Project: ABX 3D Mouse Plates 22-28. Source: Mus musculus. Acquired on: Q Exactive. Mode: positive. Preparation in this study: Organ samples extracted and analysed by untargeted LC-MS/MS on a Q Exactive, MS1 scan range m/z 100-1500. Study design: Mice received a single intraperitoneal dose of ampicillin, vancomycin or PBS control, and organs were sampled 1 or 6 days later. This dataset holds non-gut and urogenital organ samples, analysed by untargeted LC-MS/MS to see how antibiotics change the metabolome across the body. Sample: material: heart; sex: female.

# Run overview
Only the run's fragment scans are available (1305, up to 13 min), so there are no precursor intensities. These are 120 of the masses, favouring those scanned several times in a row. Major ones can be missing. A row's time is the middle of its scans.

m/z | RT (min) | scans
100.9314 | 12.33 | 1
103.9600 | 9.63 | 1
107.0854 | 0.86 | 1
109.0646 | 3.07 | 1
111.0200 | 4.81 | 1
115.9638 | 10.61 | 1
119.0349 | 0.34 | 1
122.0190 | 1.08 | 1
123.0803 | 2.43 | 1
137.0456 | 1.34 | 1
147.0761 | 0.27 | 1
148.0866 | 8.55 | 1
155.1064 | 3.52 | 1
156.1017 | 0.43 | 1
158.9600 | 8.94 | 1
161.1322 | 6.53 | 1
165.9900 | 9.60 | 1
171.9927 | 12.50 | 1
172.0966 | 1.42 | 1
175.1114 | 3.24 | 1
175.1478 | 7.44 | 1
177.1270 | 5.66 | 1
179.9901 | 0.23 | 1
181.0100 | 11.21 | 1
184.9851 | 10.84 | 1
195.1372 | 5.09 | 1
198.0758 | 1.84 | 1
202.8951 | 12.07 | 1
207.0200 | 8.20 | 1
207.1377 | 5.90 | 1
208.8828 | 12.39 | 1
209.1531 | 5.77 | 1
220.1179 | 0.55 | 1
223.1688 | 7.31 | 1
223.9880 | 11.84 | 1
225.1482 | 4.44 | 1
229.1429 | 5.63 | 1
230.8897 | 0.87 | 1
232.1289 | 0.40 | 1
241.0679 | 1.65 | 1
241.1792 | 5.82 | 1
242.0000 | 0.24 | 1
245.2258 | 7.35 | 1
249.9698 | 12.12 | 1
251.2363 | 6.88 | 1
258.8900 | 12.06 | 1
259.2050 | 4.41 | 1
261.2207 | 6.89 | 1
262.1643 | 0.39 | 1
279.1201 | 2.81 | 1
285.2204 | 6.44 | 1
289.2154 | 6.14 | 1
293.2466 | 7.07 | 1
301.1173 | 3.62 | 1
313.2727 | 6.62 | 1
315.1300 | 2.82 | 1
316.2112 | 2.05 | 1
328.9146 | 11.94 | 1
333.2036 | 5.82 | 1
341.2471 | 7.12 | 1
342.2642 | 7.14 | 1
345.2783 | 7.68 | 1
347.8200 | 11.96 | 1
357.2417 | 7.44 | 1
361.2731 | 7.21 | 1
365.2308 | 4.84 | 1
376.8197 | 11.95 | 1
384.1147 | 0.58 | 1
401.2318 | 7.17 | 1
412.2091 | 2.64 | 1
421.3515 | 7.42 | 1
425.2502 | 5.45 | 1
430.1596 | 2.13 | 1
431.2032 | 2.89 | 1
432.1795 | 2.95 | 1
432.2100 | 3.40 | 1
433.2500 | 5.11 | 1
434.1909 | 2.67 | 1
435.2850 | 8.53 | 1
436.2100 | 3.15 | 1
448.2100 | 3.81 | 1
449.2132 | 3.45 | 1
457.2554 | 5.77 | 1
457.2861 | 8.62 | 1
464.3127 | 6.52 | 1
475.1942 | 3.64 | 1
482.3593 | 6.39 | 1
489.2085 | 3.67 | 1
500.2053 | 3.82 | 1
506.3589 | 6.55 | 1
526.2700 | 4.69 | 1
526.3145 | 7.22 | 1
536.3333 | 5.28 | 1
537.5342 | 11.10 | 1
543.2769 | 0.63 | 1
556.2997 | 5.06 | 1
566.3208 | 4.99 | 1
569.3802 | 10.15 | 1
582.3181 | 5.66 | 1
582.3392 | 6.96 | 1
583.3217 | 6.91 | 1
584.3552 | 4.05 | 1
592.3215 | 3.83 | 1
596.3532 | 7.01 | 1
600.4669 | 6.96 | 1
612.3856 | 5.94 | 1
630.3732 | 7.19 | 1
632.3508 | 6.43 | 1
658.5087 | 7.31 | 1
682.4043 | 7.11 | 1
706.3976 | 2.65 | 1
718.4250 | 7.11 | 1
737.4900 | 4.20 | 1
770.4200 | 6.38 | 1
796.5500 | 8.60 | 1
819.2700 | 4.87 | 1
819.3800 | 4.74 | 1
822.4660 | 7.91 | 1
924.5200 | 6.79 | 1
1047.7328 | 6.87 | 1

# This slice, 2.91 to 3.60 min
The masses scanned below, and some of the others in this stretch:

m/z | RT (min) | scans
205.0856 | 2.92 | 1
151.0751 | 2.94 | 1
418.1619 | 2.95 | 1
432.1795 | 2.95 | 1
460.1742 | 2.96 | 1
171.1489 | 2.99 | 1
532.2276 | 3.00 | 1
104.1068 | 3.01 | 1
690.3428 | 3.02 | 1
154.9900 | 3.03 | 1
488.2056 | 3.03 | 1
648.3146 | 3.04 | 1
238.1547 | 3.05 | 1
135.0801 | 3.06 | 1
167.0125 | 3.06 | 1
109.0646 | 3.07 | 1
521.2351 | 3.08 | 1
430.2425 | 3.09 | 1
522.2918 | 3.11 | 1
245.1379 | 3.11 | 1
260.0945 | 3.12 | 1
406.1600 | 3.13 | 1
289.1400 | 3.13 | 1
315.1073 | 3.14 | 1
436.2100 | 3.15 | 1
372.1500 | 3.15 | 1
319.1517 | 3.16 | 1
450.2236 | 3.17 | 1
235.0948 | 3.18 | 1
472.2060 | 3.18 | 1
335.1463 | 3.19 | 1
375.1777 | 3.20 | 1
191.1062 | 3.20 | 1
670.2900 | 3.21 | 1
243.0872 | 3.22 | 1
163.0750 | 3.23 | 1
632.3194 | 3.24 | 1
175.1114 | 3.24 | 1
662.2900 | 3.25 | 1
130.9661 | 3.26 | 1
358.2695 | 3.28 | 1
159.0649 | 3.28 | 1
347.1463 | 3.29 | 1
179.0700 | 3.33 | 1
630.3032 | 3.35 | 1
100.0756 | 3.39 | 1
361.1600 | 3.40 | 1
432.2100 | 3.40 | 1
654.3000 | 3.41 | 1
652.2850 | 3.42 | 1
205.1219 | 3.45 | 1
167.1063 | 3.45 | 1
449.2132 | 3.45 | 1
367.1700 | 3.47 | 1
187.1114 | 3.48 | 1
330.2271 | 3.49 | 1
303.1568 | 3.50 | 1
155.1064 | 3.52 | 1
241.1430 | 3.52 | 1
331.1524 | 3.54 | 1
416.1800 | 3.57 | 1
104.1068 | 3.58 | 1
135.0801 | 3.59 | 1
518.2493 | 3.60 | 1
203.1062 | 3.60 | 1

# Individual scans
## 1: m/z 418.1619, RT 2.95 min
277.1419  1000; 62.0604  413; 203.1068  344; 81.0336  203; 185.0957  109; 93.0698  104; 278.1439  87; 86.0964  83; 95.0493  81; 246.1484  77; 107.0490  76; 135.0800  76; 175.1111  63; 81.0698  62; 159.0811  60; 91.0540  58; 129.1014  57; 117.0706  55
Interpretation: By mass alone: 135.0800 C9H11O+, 107.0490 C7H7O+, 95.0493 C6H7O+, 93.0698 C7H9+, 91.0540 C7H7+, 86.0964 C5H12N+, 81.0698 C6H9+, 81.0336 C5H5O+, 62.0604 C2H8NO+.

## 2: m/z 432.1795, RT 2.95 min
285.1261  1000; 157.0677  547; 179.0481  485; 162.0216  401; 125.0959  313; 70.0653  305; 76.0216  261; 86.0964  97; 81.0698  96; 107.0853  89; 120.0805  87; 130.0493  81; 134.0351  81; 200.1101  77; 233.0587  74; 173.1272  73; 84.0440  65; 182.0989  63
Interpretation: Likely formula C18H29N3O7S ([M+H]+, ion C18H30N3O7S+). Confidence 0.85.
Annotated peaks: 70.0653: C4H8N+ | 76.0216: C2H6NS+ | 81.0698: C6H9+ | 84.0440: C4H6NO+ | 86.0964: C5H12N+ | 107.0853: C8H11+ | 120.0805: C8H10N+ | 125.0959: C8H13O+ | 130.0493: C5H8NO3+ | 134.0351: C6H4N3O+ | 157.0677: C8H13OS+ | 162.0216: C5H8NO3S+ | 173.1272: C8H17N2O2+ | 182.0989: C10H16NS+ | 200.1101: C10H18NOS+ | 285.1261: C13H21N2O3S+ (C5H9NO4 lost)

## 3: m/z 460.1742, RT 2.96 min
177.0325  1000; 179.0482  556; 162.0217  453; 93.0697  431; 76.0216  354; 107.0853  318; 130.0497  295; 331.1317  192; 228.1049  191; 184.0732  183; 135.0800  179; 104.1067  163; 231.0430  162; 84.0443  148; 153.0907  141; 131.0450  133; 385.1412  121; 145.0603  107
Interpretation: Ion formula probably C19H30N3O8S+. Confidence 0.59.
Annotated peaks: 76.0216: C2H6NS+ | 84.0443: C4H6NO+ | 93.0697: C7H9+ | 104.1067: C5H14NO+ | 107.0853: C8H11+ | 130.0497: C5H8NO3+ | 131.0450: C4H7N2O3+ | 135.0800: C9H11O+ | 145.0603: C5H9N2O3+ | 153.0907: C9H13O2+ | 162.0217: C5H8NO3S+ | 228.1049: C11H18NO2S+ | 331.1317: C14H23N2O5S+ (C5H7NO3 lost) | 385.1412: C17H25N2O6S+ (C2H5NO2 lost)
Candidates for C19H29N3O8S [M+H]+, with the chance of each: 0.18 CCC=CC=CC(CC(=O)O)SCC(NC(=O)CCC(N)C(=O)O)C(=O)NCC(=O)O (in silico) | 0.82 none of these

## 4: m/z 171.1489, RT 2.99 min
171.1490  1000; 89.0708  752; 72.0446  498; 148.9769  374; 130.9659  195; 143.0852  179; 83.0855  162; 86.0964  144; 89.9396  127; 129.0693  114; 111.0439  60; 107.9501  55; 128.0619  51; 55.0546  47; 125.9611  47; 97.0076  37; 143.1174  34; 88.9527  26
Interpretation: Tentatively 3-Cyclohexyl-1,1-dimethylurea, CN(C)C(=O)NC1CCCCC1 (C9H18N2O, [M+H]+). Confidence 0.58.
Annotated peaks: 55.0546: C4H7+ (C5H12N2O lost) | 72.0446: C3H6NO+ (C6H13N lost) | 83.0855: C6H11+ (C3H8N2O lost) | 86.0964: C5H12N+ (C4H7NO lost) | 89.0708: C3H9N2O+ (C6H10 lost) | 143.1174: C7H15N2O+ (C2H4 lost) | 171.1490: precursor
Candidates for C9H18N2O [M+H]+, with the chance of each: 0.58 3-Cyclohexyl-1,1-dimethylurea, CN(C)C(=O)NC1CCCCC1 | 0.42 none of these

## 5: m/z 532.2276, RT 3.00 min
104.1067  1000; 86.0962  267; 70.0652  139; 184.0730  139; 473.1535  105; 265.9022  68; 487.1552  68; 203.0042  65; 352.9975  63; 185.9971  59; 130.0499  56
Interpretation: Mass differences fit C3H9N to 473.1535. By mass alone: 130.0499 C5H8NO3+, 104.1067 C5H14NO+, 86.0962 C5H12N+, 70.0652 C4H8N+. Often a marker: 104.1067 (choline); isomers are possible.

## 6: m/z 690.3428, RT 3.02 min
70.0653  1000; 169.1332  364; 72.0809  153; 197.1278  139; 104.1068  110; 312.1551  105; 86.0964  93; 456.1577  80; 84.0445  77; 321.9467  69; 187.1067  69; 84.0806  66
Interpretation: Likely formula C32H47N7O10 ([M+H]+, ion C32H48N7O10+). A better scan would help confirm this. Confidence 0.82.
Annotated peaks: 70.0653: C4H8N+ | 72.0809: C4H10N+ | 84.0445: C4H6NO+ | 84.0806: C5H10N+ | 86.0964: C5H12N+ | 104.1068: C5H14NO+ | 169.1332: C9H17N2O+ | 187.1067: C8H15N2O3+ | 197.1278: C10H17N2O2+
Candidates for C32H47N7O10 [M+H]+, with the chance of each: 0.12 CC(C)C(N)C(=O)NC(CC(=O)O)C(=O)N1CCCC1C(=O)NC(C(=O)NC(CC(N)=O)C(=O)NC(Cc1ccccc1)C(=O)O)C(C)C (in silico) | 0.88 none of these

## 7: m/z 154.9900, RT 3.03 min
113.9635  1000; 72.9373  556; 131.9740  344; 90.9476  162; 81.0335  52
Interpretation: Likely inorganic or metal-containing ion. Confidence 0.80.

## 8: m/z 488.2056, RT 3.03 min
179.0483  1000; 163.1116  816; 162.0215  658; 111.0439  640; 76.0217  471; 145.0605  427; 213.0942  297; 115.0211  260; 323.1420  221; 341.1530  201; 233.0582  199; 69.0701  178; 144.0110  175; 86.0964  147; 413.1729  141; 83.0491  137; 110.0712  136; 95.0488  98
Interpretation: Ion formula probably C21H34N3O8S+. Confidence 0.58.
Annotated peaks: 69.0701: C5H9+ | 76.0217: C2H6NS+ | 83.0491: C5H7O+ | 86.0964: C5H12N+ | 95.0488: C6H7O+ | 110.0712: C5H8N3+ | 111.0439: C6H7O2+ | 115.0211: C5H7OS+ | 144.0110: C5H6NO2S+ | 145.0605: C5H9N2O3+ | 162.0215: C5H8NO3S+ | 163.1116: C11H15O+ | 213.0942: C11H17O2S+ | 233.0582: C8H13N2O4S+ | 323.1420: C16H23N2O3S+ (C5H11NO5 lost) | 341.1530: C16H25N2O4S+ (C5H9NO4 lost) | 413.1729: C19H29N2O6S+ (C2H5NO2 lost)

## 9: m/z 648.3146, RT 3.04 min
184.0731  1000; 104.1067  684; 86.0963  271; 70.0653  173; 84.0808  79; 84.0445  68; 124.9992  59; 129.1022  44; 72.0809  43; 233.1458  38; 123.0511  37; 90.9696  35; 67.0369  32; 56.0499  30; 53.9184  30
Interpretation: By mass alone: 104.1067 C5H14NO+, 86.0963 C5H12N+, 84.0808 C5H10N+, 84.0445 C4H6NO+, 70.0653 C4H8N+. Often a marker: 104.1067 (choline), 70.0653 (proline immonium); isomers are possible.

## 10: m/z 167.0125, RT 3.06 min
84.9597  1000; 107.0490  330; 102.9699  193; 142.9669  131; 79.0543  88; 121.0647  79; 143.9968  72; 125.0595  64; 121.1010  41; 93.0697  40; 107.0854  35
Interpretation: Likely calcium adduct ion: CaC5H7N2O2+. A better scan would help confirm this. Confidence 0.84.

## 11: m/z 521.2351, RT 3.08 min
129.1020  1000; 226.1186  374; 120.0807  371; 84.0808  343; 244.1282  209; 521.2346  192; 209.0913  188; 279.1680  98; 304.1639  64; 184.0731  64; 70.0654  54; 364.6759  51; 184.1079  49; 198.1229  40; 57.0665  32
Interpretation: By mass alone: 129.1020 C6H13N2O+, 120.0807 C8H10N+, 84.0808 C5H10N+, 70.0654 C4H8N+. Often a marker: 120.0807 (phenylalanine immonium), 84.0808 (lysine or pipecolate immonium); isomers are possible.

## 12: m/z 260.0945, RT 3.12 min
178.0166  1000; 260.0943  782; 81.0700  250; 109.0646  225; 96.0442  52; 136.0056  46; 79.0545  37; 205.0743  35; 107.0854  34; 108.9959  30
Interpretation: Formula candidates: C11H18NO4S+, score 0.68; C14H15ClN3+, score 0.32. If C11H18NO4S+: fragments: 178.0166 C5H8NO4S+, 136.0056 C3H6NO3S+, 109.0646 C7H9O+, 96.0442 C5H6NO+, 81.0700 C6H9+.

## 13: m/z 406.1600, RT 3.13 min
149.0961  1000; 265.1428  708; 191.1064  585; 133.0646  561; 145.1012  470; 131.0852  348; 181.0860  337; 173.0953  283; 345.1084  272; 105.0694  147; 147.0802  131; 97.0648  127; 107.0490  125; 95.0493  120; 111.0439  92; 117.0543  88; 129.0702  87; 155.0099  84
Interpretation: Formula candidates: C19H24N3O7+, score 0.70. Top candidate: [M+H]+ of C19H23N3O7. If C19H24N3O7+: assigned product ions: 345.1084 C17H17N2O6+, 265.1428 C15H21O4+, 191.1064 C12H15O2+, 181.0860 C10H13O3+, 173.0953 C12H13O+, 149.0961 C10H13O+, 147.0802 C10H11O+, 145.1012 C11H13+, 133.0646 C9H9O+, 131.0852 C10H11+, 129.0702 C10H9+, 117.0543 C5H9O3+, 111.0439 C6H7O2+, 107.0490 C7H7O+, 105.0694 C8H9+, 97.0648 C6H9O+, 95.0493 C6H7O+.

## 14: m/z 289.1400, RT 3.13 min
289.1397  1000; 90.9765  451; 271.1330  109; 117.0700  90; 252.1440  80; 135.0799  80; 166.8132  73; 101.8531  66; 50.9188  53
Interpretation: Ion formula probably C15H22NaO4+. A better scan would help confirm this.

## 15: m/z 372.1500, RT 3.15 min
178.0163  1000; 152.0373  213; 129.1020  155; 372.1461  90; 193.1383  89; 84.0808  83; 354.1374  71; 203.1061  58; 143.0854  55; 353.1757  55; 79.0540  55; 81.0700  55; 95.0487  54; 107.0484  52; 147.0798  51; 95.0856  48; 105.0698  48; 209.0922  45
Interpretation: Formula candidates: C17H27ClN3O2S+, score 0.15; C14H22N5O7+, score 0.13. By mass alone: 143.0854 C11H11+, 129.1020 C6H13N2O+, 95.0487 C6H7O+, 84.0808 C5H10N+, 81.0700 C6H9+, 79.0540 C6H7+.

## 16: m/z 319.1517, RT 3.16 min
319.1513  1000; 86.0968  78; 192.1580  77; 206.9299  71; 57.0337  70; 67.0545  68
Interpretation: Tentatively Propizepine, CC(CN1C(=O)c2cccnc2Nc2ccccc21)N(C)C (C17H20N4O, [M+Na]+). Confidence 0.63.
Annotated peaks: 57.0337: C3H5O+ | 67.0545: C5H7+ | 86.0968: C5H12N+ | 319.1513: precursor

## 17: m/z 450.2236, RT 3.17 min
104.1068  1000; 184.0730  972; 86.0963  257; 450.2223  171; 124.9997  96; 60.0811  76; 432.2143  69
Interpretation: A weak lead: PC 12:2, C20H36NO8P, [M+H]+. A better scan would help confirm this. Confidence 0.55.
Annotated peaks: 60.0811: C3H10N+ | 86.0963: C5H12N+ | 104.1068: C5H14NO+ | 124.9997: C2H6O4P+ | 184.0730: C5H15NO4P+ | 432.2143: C20H35NO7P+ (H2O lost) | 450.2223: precursor

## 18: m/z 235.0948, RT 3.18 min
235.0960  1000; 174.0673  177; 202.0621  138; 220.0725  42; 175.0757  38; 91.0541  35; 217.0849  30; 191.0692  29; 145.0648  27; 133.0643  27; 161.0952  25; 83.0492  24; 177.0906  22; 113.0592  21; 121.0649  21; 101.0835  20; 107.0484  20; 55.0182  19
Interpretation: Likely formula C13H14O4 ([M+H]+, ion C13H15O4+). Confidence 0.76.
Annotated peaks: 55.0182: C3H3O+ (C10H12O3 lost) | 83.0492: C5H7O+ (C8H8O3 lost) | 91.0541: C7H7+ (C6H8O4 lost) | 107.0484: C7H7O+ (C6H8O3 lost) | 113.0592: C6H9O2+ (C7H6O2 lost) | 121.0649: C8H9O+ (C5H6O3 lost) | 133.0643: C9H9O+ (C4H6O3 lost) | 145.0648: C10H9O+ (C3H6O3 lost) | 161.0952: C11H13O+ (C2H2O3 lost) | 174.0673: C11H10O2+• | 175.0757: C11H11O2+ (C2H4O2 lost) | 177.0906: C11H13O2+ (C2H2O2 lost) | 191.0692: C11H11O3+ (C2H4O lost) | 202.0621: C12H10O3+• | 217.0849: C13H13O3+ (H2O lost) | 220.0725: C12H12O4+• | 235.0960: precursor

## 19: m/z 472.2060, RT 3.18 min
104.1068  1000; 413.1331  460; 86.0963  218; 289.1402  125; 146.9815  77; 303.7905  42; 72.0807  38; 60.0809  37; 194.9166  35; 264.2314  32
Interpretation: Appears at about the same time as scan 17, and together they fit one molecule, C20H36NO8P, as [M+H]+ there and [M+Na]+ here. The ion is then C20H36NNaO8P+.
Annotated peaks: 86.0963: C5H12N+ | 104.1068: C5H14NO+ | 146.9815: C2H5NaO4P+ | 413.1331: C17H27NaO8P+ (C3H9N lost)

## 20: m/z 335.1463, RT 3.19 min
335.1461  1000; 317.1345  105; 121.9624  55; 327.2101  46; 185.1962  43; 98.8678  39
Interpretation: Ion formula probably C16H24NaO6+. A better scan would help confirm this.

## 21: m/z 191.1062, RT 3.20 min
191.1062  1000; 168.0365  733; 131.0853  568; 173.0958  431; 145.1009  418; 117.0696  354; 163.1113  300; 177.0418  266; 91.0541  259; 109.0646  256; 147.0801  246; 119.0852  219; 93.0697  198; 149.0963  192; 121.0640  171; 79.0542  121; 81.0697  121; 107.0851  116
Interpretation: Ion formula C12H15O2+; adduct and structure open. Confidence 1.00.
Annotated peaks: 79.0542: C6H7+ (C6H8O2 lost) | 81.0697: C6H9+ (C6H6O2 lost) | 91.0541: C7H7+ (C5H8O2 lost) | 93.0697: C7H9+ (C5H6O2 lost) | 107.0851: C8H11+ (C4H4O2 lost) | 109.0646: C7H9O+ (C5H6O lost) | 117.0696: C9H9+ (C3H6O2 lost) | 119.0852: C9H11+ (C3H4O2 lost) | 121.0640: C8H9O+ (C4H6O lost) | 131.0853: C10H11+ (C2H4O2 lost) | 145.1009: C11H13+ (CH2O2 lost) | 147.0801: C10H11O+ (C2H4O lost) | 149.0963: C10H13O+ (C2H2O lost) | 163.1113: C11H15O+ (CO lost) | 173.0958: C12H13O+ (H2O lost) | 191.1062: precursor

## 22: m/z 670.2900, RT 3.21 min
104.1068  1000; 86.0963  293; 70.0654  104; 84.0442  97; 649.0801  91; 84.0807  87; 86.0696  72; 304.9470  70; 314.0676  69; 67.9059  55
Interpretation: By mass alone: 104.1068 C5H14NO+, 86.0963 C5H12N+, 84.0807 C5H10N+, 84.0442 C4H6NO+, 70.0654 C4H8N+. Often a marker: 104.1068 (choline), 86.0963 (leucine or isoleucine immonium); isomers are possible.

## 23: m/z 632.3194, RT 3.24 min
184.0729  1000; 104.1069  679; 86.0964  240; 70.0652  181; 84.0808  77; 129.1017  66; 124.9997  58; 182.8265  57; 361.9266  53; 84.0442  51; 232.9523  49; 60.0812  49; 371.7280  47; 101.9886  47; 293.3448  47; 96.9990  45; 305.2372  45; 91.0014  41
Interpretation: By mass alone: 129.1017 C6H13N2O+, 104.1069 C5H14NO+, 86.0964 C5H12N+, 84.0808 C5H10N+, 84.0442 C4H6NO+, 70.0652 C4H8N+. Often a marker: 104.1069 (choline), 70.0652 (proline immonium); isomers are possible.

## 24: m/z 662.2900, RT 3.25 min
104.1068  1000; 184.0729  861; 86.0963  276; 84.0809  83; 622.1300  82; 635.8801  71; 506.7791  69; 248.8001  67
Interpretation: Formula candidates: C35H45NNaO10+, score 0.09. By mass alone: 104.1068 C5H14NO+, 86.0963 C5H12N+, 84.0809 C5H10N+. Often a marker: 104.1068 (choline); isomers are possible.

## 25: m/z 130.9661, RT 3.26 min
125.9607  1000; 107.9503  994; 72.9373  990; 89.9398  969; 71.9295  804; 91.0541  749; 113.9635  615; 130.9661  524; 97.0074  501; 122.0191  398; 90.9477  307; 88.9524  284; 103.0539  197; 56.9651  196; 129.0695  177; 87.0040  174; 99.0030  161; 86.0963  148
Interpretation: Likely iron adduct ion: FeC2H5NO2+. Confidence 0.97.

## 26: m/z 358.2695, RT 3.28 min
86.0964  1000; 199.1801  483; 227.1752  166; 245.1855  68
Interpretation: Likely formula C18H35N3O4 ([M+H]+, ion C18H36N3O4+). Confidence 0.99.
Annotated peaks: 86.0964: C5H12N+ | 199.1801: C11H23N2O+ (C7H13NO3 lost) | 227.1752: C12H23N2O2+ (C6H13NO2 lost) | 245.1855: C12H25N2O3+ (C6H11NO lost)
Candidates for C18H35N3O4 [M+H]+, with the chance of each: 0.15 Leu-leu-leu, CC(C)CC(N)C(=O)NC(CC(C)C)C(=O)NC(CC(C)C)C(=O)O | 0.04 Ile-Ile-Ile, CCC(C)C(N)C(=O)NC(C(=O)NC(C(=O)O)C(C)CC)C(C)CC | 0.81 none of these

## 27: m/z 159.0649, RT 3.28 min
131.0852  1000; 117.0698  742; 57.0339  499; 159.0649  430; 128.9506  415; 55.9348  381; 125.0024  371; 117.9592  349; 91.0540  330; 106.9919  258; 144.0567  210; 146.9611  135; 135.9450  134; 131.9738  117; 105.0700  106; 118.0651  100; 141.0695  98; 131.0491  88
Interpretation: Ion formula probably C7H11O4+. A better scan would help confirm this.

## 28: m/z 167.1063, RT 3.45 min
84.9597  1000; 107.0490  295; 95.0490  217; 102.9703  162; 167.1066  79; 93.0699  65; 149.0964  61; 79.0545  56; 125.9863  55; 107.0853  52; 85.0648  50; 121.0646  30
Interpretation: Ion formula C10H15O2+; adduct and structure open. Some main peaks are unassigned, so the spectrum may be mixed.

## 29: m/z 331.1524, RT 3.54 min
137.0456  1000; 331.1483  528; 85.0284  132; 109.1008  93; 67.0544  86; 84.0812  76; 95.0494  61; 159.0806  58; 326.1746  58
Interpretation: By mass alone: 137.0456 C5H5N4O+, 109.1008 C8H13+, 95.0494 C6H7O+, 85.0284 C4H5O2+, 84.0812 C5H10N+, 67.0544 C5H7+.

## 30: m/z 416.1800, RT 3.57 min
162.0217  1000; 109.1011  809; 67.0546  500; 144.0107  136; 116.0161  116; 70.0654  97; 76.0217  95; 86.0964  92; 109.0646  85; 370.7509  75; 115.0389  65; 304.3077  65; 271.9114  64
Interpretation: By mass alone: 115.0389 C5H7O3+, 109.1011 C8H13+, 109.0646 C7H9O+, 86.0964 C5H12N+, 70.0654 C4H8N+, 67.0546 C5H7+.

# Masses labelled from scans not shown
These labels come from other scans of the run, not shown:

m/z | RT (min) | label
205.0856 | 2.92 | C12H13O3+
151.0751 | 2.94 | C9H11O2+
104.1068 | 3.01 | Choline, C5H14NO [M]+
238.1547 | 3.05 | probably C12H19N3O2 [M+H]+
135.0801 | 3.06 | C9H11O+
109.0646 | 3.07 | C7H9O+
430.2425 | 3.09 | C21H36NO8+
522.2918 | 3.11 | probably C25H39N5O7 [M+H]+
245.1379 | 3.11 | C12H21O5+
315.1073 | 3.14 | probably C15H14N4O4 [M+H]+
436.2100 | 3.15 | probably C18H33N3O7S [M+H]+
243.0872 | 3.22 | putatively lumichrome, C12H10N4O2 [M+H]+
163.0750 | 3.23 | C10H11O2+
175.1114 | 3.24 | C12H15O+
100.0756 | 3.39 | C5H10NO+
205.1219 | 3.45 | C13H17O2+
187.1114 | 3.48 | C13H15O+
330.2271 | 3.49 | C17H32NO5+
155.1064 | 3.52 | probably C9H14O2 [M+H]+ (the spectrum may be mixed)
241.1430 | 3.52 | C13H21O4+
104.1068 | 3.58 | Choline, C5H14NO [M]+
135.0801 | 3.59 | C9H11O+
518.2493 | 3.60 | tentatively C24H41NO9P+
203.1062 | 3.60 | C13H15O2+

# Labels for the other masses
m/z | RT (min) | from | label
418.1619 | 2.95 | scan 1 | unassigned
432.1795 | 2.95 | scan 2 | probably C18H29N3O7S [M+H]+
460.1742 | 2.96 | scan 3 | tentatively C19H30N3O8S+
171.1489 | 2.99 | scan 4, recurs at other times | tentatively 3-Cyclohexyl-1,1-dimethylurea, C9H18N2O [M+H]+ (perhaps background, or a peak's tail)
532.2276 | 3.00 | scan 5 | unassigned
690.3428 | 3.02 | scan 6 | probably C32H47N7O10 [M+H]+
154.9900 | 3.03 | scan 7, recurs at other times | probably an inorganic or metal-containing ion (perhaps background, or a peak's tail)
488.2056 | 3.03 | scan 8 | tentatively C21H34N3O8S+
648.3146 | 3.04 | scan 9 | unassigned
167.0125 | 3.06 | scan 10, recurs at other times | probably a calcium adduct ion (perhaps background, or a peak's tail)
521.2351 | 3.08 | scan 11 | unassigned
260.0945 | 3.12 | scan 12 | unassigned
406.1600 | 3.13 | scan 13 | unassigned
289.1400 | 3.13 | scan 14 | tentatively C15H22NaO4+
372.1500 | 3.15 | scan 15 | unassigned
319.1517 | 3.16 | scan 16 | tentatively Propizepine, C17H20N4O [M+Na]+
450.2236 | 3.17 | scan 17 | tentatively PC 12:2, C20H36NO8P [M+H]+
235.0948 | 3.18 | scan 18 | probably C13H14O4 [M+H]+
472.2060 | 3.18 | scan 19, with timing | probably [M+Na]+ of the molecule that gives 450.2236 (tentatively PC 12:2)
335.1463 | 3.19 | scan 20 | tentatively C16H24NaO6+
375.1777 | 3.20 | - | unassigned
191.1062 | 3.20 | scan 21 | C12H15O2+
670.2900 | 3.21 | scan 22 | unassigned
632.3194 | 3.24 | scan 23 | unassigned
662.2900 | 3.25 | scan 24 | unassigned
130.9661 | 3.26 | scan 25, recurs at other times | probably an iron adduct ion (perhaps background, or a peak's tail)
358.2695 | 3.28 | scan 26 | probably C18H35N3O4 [M+H]+
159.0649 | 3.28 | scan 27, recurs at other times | tentatively C7H11O4+ (perhaps background, or a peak's tail)
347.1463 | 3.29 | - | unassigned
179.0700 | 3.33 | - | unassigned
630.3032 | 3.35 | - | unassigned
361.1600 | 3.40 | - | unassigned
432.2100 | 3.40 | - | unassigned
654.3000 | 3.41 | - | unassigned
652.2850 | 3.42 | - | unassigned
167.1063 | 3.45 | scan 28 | probably C10H15O2+ (the spectrum may be mixed)
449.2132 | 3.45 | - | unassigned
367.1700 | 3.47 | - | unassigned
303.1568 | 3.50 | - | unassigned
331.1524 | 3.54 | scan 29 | unassigned
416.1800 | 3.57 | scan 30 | unassigned

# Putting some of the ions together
- At 3.17 min, 2 masses probably come from one molecule, tentatively PC 12:2 (C20H36NO8P): 450.2236 [M+H]+ and 472.2060 [M+Na]+.